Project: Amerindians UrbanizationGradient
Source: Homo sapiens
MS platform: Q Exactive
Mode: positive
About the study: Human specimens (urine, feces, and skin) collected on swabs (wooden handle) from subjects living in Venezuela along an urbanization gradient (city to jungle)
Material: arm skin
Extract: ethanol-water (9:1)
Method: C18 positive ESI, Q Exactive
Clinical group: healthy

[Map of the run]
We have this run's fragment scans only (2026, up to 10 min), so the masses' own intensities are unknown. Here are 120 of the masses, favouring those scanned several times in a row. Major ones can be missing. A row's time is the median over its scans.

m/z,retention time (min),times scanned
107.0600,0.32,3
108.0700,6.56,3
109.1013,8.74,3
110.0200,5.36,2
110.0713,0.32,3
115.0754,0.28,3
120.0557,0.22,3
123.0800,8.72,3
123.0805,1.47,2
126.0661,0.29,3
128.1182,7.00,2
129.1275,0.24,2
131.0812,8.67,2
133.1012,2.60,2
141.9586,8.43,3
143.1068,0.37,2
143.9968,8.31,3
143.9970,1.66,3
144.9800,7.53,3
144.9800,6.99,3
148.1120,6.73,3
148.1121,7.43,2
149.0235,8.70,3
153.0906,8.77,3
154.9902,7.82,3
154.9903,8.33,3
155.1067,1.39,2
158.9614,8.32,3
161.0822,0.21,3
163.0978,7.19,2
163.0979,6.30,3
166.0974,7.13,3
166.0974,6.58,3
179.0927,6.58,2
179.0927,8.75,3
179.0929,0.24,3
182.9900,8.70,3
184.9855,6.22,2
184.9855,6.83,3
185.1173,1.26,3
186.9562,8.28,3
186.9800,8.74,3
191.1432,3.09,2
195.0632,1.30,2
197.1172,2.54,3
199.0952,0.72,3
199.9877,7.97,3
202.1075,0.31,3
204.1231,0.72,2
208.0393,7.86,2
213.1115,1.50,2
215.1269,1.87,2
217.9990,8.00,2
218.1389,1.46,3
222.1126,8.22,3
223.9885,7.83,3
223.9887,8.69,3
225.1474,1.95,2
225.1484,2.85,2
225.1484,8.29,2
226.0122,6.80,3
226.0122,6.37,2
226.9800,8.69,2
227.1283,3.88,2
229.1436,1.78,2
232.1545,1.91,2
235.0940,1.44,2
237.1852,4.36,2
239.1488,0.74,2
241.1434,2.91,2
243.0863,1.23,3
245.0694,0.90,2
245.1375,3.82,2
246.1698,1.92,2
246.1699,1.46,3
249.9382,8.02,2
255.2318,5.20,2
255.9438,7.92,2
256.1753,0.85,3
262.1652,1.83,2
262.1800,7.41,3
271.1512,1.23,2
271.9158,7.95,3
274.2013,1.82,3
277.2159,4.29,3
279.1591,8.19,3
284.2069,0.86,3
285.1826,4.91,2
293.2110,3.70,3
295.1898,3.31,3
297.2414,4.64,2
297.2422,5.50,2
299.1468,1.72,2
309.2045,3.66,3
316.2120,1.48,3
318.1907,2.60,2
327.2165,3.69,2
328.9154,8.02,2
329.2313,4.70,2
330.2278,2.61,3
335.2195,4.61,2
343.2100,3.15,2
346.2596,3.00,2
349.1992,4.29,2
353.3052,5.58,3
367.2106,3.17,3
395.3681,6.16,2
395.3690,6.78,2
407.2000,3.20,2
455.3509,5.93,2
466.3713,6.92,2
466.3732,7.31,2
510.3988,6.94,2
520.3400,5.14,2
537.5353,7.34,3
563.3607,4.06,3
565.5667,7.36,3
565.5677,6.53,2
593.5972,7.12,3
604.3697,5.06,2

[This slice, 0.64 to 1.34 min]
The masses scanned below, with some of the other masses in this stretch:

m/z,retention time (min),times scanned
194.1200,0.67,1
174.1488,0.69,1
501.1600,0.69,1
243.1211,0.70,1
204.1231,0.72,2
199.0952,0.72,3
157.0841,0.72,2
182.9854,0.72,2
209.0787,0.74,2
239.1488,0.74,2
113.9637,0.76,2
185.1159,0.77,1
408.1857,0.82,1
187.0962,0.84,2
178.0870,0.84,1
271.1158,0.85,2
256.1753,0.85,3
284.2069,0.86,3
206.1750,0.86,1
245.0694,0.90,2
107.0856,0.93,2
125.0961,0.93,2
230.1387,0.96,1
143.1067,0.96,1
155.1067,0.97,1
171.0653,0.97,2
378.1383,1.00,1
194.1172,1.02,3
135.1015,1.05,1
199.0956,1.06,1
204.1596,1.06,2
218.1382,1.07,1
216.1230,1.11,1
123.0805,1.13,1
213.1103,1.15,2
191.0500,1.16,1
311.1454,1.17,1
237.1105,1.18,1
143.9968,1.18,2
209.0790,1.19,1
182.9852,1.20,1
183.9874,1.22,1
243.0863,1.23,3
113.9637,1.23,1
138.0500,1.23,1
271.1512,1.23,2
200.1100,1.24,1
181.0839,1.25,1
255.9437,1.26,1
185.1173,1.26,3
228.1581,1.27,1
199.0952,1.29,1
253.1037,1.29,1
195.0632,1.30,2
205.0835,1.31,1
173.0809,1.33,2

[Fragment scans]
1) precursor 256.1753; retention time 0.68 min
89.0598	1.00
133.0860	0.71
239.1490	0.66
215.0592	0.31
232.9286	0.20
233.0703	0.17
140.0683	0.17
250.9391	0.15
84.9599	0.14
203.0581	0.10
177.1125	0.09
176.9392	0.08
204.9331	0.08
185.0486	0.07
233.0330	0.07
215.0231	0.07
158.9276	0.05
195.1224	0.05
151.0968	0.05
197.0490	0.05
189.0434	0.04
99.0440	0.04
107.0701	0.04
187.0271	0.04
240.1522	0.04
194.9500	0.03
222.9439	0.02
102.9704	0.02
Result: Tentatively pentaethylene glycol, OCCOCCOCCOCCOCCO (C10H22O6, [M+NH4]+). Confidence 0.53. Class: Organooxygen compounds.
Fragment ions: m/z 89.0598 C4H9O2+; m/z 151.0968 C6H15O4+ (loss of C4H11NO2); m/z 177.1125 C8H17O4+; m/z 195.1224 C8H19O5+ (loss of C2H7NO); m/z 239.1490 C10H23O6+ (loss of NH3)
Structure candidates for C10H22O6 [M+NH4]+, most likely first: pentaethylene glycol, OCCOCCOCCOCCOCCO, p=53%; none of these, p=47%

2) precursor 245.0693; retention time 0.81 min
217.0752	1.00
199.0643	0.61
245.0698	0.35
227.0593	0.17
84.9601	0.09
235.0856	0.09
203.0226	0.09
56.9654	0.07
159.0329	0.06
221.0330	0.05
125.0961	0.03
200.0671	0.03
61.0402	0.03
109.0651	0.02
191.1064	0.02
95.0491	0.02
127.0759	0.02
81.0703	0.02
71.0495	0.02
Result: Reads as metal adduct ion. Confidence 0.62.

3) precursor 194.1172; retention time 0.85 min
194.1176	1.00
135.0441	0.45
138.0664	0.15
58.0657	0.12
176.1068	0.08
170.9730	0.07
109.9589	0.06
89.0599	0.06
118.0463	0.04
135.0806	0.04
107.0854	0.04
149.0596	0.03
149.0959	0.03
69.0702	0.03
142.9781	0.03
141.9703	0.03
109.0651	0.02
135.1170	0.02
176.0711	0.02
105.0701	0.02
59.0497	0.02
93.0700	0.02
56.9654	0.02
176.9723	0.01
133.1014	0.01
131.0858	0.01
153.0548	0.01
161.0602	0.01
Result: Likely formula C11H15NO2 ([M+H]+, ion C11H16NO2+). Confidence 0.72.
Fragment ions: m/z 58.0657 C3H8N+ (loss of C8H8O2); m/z 69.0702 C5H9+ (loss of C6H7NO2); m/z 107.0854 C8H11+ (loss of C3H5NO2); m/z 109.0651 C7H9O+ (loss of C4H7NO); m/z 135.0441 C8H7O2+ (loss of C3H9N); m/z 135.0806 C9H11O+ (loss of C2H5NO); m/z 149.0596 C9H9O2+ (loss of C2H7N); m/z 149.0959 C10H13O+ (loss of CH3NO); m/z 176.1068 C11H14NO+ (loss of H2O); m/z 194.1176 precursor

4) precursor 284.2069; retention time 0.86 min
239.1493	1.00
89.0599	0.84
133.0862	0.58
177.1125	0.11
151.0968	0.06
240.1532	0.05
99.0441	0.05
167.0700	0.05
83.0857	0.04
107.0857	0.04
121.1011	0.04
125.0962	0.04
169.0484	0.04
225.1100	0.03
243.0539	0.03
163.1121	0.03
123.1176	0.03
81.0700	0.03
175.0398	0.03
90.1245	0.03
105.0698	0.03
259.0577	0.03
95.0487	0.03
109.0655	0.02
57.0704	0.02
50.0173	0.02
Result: Tentatively 3,6,9,12,15-Pentaoxaheptadecan-1-ol, CCOCCOCCOCCOCCOCCO (C12H26O6, [M+NH4]+). Confidence 0.53.
Fragment ions: m/z 83.0857 C6H11+; m/z 89.0599 C4H9O2+; m/z 99.0441 C5H7O2+; m/z 151.0968 C6H15O4+ (loss of C6H15NO2); m/z 239.1493 C10H23O6+ (loss of C2H7N)
Structure candidates for C12H26O6 [M+NH4]+, most likely first: 3,6,9,12,15-Pentaoxaheptadecan-1-ol, CCOCCOCCOCCOCCOCCO, p=53%; none of these, p=47%

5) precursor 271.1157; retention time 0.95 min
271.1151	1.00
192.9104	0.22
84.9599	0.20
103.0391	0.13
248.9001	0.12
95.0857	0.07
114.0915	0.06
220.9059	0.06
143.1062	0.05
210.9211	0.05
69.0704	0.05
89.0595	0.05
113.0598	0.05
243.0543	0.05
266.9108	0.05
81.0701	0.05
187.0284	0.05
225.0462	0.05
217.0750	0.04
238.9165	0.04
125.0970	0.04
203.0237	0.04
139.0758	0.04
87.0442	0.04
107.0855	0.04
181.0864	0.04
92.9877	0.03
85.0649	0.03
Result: Tentative composition C11H20NaO6+. This scan alone may not settle the call.

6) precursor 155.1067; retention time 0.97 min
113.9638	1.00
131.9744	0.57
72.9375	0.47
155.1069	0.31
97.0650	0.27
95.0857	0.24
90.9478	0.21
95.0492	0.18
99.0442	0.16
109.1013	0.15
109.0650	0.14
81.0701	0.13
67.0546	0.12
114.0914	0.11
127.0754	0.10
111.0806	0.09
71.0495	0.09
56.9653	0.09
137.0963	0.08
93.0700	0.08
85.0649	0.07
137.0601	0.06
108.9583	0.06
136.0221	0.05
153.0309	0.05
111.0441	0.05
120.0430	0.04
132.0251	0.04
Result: Likely formula C9H14O2 ([M+H]+, ion C9H15O2+). Much of the strong signal is not assigned to this ion.

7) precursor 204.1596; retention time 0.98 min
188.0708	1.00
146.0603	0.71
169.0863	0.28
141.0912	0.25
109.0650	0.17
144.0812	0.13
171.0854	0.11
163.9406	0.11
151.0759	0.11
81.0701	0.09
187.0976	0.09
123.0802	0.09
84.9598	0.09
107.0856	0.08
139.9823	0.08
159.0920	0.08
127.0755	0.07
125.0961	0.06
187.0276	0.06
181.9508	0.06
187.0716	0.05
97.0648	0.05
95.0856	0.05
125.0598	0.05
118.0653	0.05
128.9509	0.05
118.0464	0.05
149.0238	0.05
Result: Tentative composition C10H22NO3+. This scan alone may not settle the call. Much of the strong signal is not assigned to this ion.

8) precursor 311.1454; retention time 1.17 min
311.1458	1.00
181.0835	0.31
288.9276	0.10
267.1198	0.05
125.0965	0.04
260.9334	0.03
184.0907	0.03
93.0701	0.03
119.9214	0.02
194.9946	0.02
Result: Tentative composition C14H24NaO6+. This scan alone may not settle the call. Confidence 0.70.
Fragment ions: m/z 93.0701 C7H9+; m/z 181.0835 C8H14NaO3+ (loss of C6H10O3); m/z 267.1198 C12H20NaO5+ (loss of C2H4O); m/z 311.1458 precursor

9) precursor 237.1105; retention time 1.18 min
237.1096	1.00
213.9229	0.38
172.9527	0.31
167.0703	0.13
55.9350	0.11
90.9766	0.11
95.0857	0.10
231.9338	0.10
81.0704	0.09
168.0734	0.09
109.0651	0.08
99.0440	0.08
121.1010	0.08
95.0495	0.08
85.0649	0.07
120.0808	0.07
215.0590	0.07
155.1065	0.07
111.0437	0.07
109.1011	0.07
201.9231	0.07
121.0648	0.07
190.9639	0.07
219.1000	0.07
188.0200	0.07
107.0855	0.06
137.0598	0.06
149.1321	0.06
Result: Mass differences fit H2O to 219.1000. Low-mass fragments fit 149.1321 C11H17+, 120.0808 C8H10N+, 109.1011 C8H13+, 107.0855 C8H11+, 95.0857 C7H11+, 81.0704 C6H9+. Often a marker: 120.0808 (phenylalanine immonium); isomers are possible.

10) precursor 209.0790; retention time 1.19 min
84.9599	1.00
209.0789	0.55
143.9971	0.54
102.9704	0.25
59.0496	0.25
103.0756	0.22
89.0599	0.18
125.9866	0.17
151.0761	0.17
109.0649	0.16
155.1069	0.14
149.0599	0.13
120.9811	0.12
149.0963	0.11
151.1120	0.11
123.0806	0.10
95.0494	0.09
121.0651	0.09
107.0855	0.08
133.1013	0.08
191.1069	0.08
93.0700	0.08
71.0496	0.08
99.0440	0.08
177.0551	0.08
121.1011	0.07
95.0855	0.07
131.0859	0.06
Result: Composition C9H14NaO4+; not identified further. This ion alone may not settle the call. Much of the strong signal is not assigned to this ion.

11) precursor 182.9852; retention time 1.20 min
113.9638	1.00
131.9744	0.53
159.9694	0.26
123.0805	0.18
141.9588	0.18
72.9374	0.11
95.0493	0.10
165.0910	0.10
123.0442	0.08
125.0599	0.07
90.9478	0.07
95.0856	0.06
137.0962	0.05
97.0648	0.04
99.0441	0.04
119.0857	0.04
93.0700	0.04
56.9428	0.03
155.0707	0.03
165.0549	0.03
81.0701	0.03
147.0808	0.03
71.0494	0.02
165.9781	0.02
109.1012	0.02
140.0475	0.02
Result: Reads as iron adduct ion (FeC5H7N2O2+). This scan alone may not settle the call. Confidence 0.92.

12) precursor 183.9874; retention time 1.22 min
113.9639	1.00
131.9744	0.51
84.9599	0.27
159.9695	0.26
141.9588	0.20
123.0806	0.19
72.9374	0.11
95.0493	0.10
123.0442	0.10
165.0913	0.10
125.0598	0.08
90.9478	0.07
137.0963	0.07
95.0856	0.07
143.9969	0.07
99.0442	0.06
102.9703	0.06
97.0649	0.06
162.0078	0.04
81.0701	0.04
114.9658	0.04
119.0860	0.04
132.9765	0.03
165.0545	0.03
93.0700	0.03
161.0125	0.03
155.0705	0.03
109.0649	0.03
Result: Reads as inorganic or metal-containing ion. This scan alone may not settle the call. Confidence 0.76.

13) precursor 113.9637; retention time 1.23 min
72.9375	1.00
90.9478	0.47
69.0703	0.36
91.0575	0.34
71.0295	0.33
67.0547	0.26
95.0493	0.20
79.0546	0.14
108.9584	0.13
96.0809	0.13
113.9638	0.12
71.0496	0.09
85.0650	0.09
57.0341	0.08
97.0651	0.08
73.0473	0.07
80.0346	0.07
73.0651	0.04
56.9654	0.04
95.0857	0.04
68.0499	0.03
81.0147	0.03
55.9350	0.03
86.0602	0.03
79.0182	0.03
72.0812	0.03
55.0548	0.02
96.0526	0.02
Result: Reads as iron adduct ion (FeC2H4NO+). This scan alone may not settle the call. Confidence 0.95.

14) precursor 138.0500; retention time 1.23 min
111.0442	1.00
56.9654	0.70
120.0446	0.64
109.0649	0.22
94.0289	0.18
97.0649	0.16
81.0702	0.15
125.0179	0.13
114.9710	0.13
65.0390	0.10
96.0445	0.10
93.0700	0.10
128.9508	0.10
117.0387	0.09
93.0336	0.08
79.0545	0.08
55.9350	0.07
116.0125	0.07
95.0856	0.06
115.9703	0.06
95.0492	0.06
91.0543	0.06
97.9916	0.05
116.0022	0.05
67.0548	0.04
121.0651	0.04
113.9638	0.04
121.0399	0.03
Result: Low-mass fragments fit 93.0700 C7H9+, 91.0543 C7H7+, 79.0545 C6H7+, 65.0390 C5H5+.

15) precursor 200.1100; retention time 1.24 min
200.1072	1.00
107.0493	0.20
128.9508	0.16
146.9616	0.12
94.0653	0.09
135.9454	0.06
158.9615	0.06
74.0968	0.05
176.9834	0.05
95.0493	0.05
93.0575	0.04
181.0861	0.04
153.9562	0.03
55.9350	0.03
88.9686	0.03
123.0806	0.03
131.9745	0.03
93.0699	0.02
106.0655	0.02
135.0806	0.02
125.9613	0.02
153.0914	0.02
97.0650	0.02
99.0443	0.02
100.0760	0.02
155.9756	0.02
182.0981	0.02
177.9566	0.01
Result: Low-mass fragments fit 94.0653 C6H8N+, 93.0699 C7H9+, 74.0968 C4H12N+.

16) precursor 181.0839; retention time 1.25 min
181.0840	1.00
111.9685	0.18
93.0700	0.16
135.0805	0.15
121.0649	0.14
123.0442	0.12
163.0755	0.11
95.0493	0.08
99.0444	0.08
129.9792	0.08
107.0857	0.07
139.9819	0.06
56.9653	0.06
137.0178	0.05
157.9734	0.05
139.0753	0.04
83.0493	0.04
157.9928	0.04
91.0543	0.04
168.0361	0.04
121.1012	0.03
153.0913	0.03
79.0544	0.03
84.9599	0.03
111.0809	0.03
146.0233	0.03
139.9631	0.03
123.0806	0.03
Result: Tentative composition C8H14NaO3+. This spectrum alone may not be enough to confirm it.

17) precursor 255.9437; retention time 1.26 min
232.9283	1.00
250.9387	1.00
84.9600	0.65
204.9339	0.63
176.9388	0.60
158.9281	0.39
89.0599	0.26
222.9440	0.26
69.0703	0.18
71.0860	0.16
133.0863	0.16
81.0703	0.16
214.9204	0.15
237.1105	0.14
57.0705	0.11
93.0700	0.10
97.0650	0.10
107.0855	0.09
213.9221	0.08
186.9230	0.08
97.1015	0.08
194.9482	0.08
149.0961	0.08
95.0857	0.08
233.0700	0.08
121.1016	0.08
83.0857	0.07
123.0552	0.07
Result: Reads as inorganic or metal-containing ion. Confidence 0.80.

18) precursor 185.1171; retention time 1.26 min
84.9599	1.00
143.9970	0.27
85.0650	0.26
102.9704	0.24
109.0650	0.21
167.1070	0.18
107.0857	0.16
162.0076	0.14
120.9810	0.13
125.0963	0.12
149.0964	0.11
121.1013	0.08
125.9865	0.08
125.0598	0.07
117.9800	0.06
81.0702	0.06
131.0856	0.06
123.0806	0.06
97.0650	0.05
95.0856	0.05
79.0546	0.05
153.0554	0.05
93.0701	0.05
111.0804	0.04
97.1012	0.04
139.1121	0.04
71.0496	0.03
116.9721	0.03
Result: Likely formula C10H16O3 ([M+H]+, ion C10H17O3+). Much of the strong signal is not assigned to this ion.

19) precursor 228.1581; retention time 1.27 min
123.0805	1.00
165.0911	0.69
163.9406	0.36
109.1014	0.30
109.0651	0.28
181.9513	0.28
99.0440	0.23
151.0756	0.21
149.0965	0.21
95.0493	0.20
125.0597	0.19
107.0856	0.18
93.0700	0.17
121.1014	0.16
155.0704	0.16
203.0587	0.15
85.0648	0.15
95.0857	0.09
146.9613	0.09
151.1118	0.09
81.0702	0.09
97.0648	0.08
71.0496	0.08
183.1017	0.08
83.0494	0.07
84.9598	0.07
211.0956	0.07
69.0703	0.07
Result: Likely formula C12H18O3 ([M+NH4]+, ion C12H22NO3+). Confidence 0.89.
Fragment ions: m/z 69.0703 C5H9+ (loss of C7H13NO3); m/z 71.0496 C4H7O+ (loss of C8H15NO2); m/z 81.0702 C6H9+ (loss of C6H13NO3); m/z 83.0494 C5H7O+ (loss of C7H15NO2); m/z 85.0648 C5H9O+ (loss of C7H13NO2); m/z 93.0700 C7H9+ (loss of C5H13NO3); m/z 95.0493 C6H7O+ (loss of C6H15NO2); m/z 95.0857 C7H11+ (loss of C5H11NO3); m/z 97.0648 C6H9O+ (loss of C6H13NO2); m/z 99.0440 C5H7O2+ (loss of C7H15NO); m/z 107.0856 C8H11+ (loss of C4H11NO3); m/z 109.0651 C7H9O+ (loss of C5H13NO2); m/z 109.1014 C8H13+ (loss of C4H9NO3); m/z 125.0597 C7H9O2+ (loss of C5H13NO); m/z 149.0965 C10H13O+; m/z 151.0756 C9H11O2+; m/z 151.1118 C10H15O+ (loss of C2H7NO2); m/z 155.0704 C8H11O3+ (loss of C4H11N); m/z 165.0911 C10H13O2+; m/z 183.1017 C10H15O3+ (loss of C2H7N)

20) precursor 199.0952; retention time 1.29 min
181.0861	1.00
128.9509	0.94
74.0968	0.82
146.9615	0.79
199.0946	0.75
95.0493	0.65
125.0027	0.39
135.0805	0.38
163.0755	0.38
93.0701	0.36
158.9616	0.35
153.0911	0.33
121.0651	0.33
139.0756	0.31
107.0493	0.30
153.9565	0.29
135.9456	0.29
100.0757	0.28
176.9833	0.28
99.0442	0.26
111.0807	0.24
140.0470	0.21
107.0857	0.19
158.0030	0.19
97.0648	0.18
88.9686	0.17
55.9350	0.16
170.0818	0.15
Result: Low-mass fragments fit 107.0857 C8H11+, 93.0701 C7H9+.

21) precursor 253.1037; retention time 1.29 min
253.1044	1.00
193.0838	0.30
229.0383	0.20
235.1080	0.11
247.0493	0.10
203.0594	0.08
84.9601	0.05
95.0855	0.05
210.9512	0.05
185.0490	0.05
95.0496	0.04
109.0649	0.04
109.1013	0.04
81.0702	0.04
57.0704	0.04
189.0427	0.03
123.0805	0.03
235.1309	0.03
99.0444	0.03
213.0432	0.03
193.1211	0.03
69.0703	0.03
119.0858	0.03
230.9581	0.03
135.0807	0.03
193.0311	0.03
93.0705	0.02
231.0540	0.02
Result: Tentative composition C11H18NaO5+.

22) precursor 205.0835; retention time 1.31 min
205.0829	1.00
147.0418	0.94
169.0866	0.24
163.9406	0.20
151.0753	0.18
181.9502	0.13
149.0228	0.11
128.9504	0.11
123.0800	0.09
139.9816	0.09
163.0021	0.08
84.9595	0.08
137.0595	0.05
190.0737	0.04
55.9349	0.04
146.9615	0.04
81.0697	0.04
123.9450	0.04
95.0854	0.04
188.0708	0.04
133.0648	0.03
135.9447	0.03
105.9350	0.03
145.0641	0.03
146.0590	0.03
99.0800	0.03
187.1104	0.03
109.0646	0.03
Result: Tentative composition C10H14NaO3+. Confidence 0.78.
Fragment ions: m/z 81.0697 C6H9+ (loss of C4H5NaO3); m/z 137.0595 C8H9O2+ (loss of C2H5NaO); m/z 147.0418 C7H8NaO2+ (loss of C3H6O); m/z 151.0753 C9H11O2+ (loss of CH3NaO); m/z 169.0866 C9H13O3+ (loss of CHNa); m/z 205.0829 precursor

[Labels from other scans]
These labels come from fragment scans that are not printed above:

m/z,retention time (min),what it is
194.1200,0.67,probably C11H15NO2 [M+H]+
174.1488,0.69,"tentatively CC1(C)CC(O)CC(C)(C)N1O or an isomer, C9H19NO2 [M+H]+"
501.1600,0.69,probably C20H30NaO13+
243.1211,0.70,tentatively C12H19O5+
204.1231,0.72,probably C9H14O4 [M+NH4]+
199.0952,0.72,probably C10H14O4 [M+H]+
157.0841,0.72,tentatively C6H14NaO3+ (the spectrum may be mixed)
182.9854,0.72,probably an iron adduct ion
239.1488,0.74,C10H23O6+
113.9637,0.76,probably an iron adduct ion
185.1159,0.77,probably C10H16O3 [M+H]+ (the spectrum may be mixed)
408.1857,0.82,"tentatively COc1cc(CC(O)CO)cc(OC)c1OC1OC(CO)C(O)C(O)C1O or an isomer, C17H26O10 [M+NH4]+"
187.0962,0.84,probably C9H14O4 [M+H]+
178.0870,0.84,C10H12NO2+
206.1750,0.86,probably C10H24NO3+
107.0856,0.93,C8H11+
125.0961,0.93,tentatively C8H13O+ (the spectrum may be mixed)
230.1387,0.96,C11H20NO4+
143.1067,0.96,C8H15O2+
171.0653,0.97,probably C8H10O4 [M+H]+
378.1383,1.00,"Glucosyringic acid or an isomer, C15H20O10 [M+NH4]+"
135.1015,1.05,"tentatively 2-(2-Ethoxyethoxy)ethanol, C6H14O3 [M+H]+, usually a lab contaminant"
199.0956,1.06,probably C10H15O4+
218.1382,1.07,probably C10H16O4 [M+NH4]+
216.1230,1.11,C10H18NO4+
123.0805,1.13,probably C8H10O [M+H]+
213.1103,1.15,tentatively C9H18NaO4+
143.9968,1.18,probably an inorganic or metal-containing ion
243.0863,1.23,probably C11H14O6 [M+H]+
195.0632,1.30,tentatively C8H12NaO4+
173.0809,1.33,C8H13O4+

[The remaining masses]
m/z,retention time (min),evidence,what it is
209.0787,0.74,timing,probably [M+Na]+ of the molecule that gives 204.1231 (C9H14O4)
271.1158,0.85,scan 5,tentatively C11H20NaO6+
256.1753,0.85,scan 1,"tentatively pentaethylene glycol, C10H22O6 [M+NH4]+, usually a lab contaminant"
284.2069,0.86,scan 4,"tentatively 3,6,9,12,15-Pentaoxaheptadecan-1-ol, C12H26O6 [M+NH4]+, usually a lab contaminant"
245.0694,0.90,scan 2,probably a metal adduct ion
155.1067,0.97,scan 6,probably C9H14O2 [M+H]+ (the spectrum may be mixed)
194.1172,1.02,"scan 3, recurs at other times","probably C11H15NO2 [M+H]+ (perhaps background, or a peak's tail)"
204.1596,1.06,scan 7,tentatively C10H22NO3+ (the spectrum may be mixed)
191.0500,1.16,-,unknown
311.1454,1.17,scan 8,tentatively C14H24NaO6+
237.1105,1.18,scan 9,unknown
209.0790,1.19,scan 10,probably C9H14NaO4+ (the spectrum may be mixed)
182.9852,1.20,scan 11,probably an iron adduct ion
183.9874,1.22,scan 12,probably an inorganic or metal-containing ion
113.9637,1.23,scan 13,probably an iron adduct ion
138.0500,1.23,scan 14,unknown
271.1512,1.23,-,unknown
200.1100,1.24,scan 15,unknown
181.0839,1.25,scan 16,tentatively C8H14NaO3+
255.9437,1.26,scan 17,probably an inorganic or metal-containing ion
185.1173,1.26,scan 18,probably C10H16O3 [M+H]+ (the spectrum may be mixed)
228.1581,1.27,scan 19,probably C12H18O3 [M+NH4]+
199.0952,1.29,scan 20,unknown
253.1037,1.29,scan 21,tentatively C11H18NaO5+
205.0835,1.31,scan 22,tentatively C10H14NaO3+

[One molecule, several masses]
- At 0.72 min, 2 masses probably come from one molecule, C9H14O4: 204.1231 [M+NH4]+ and 209.0787 [M+Na]+.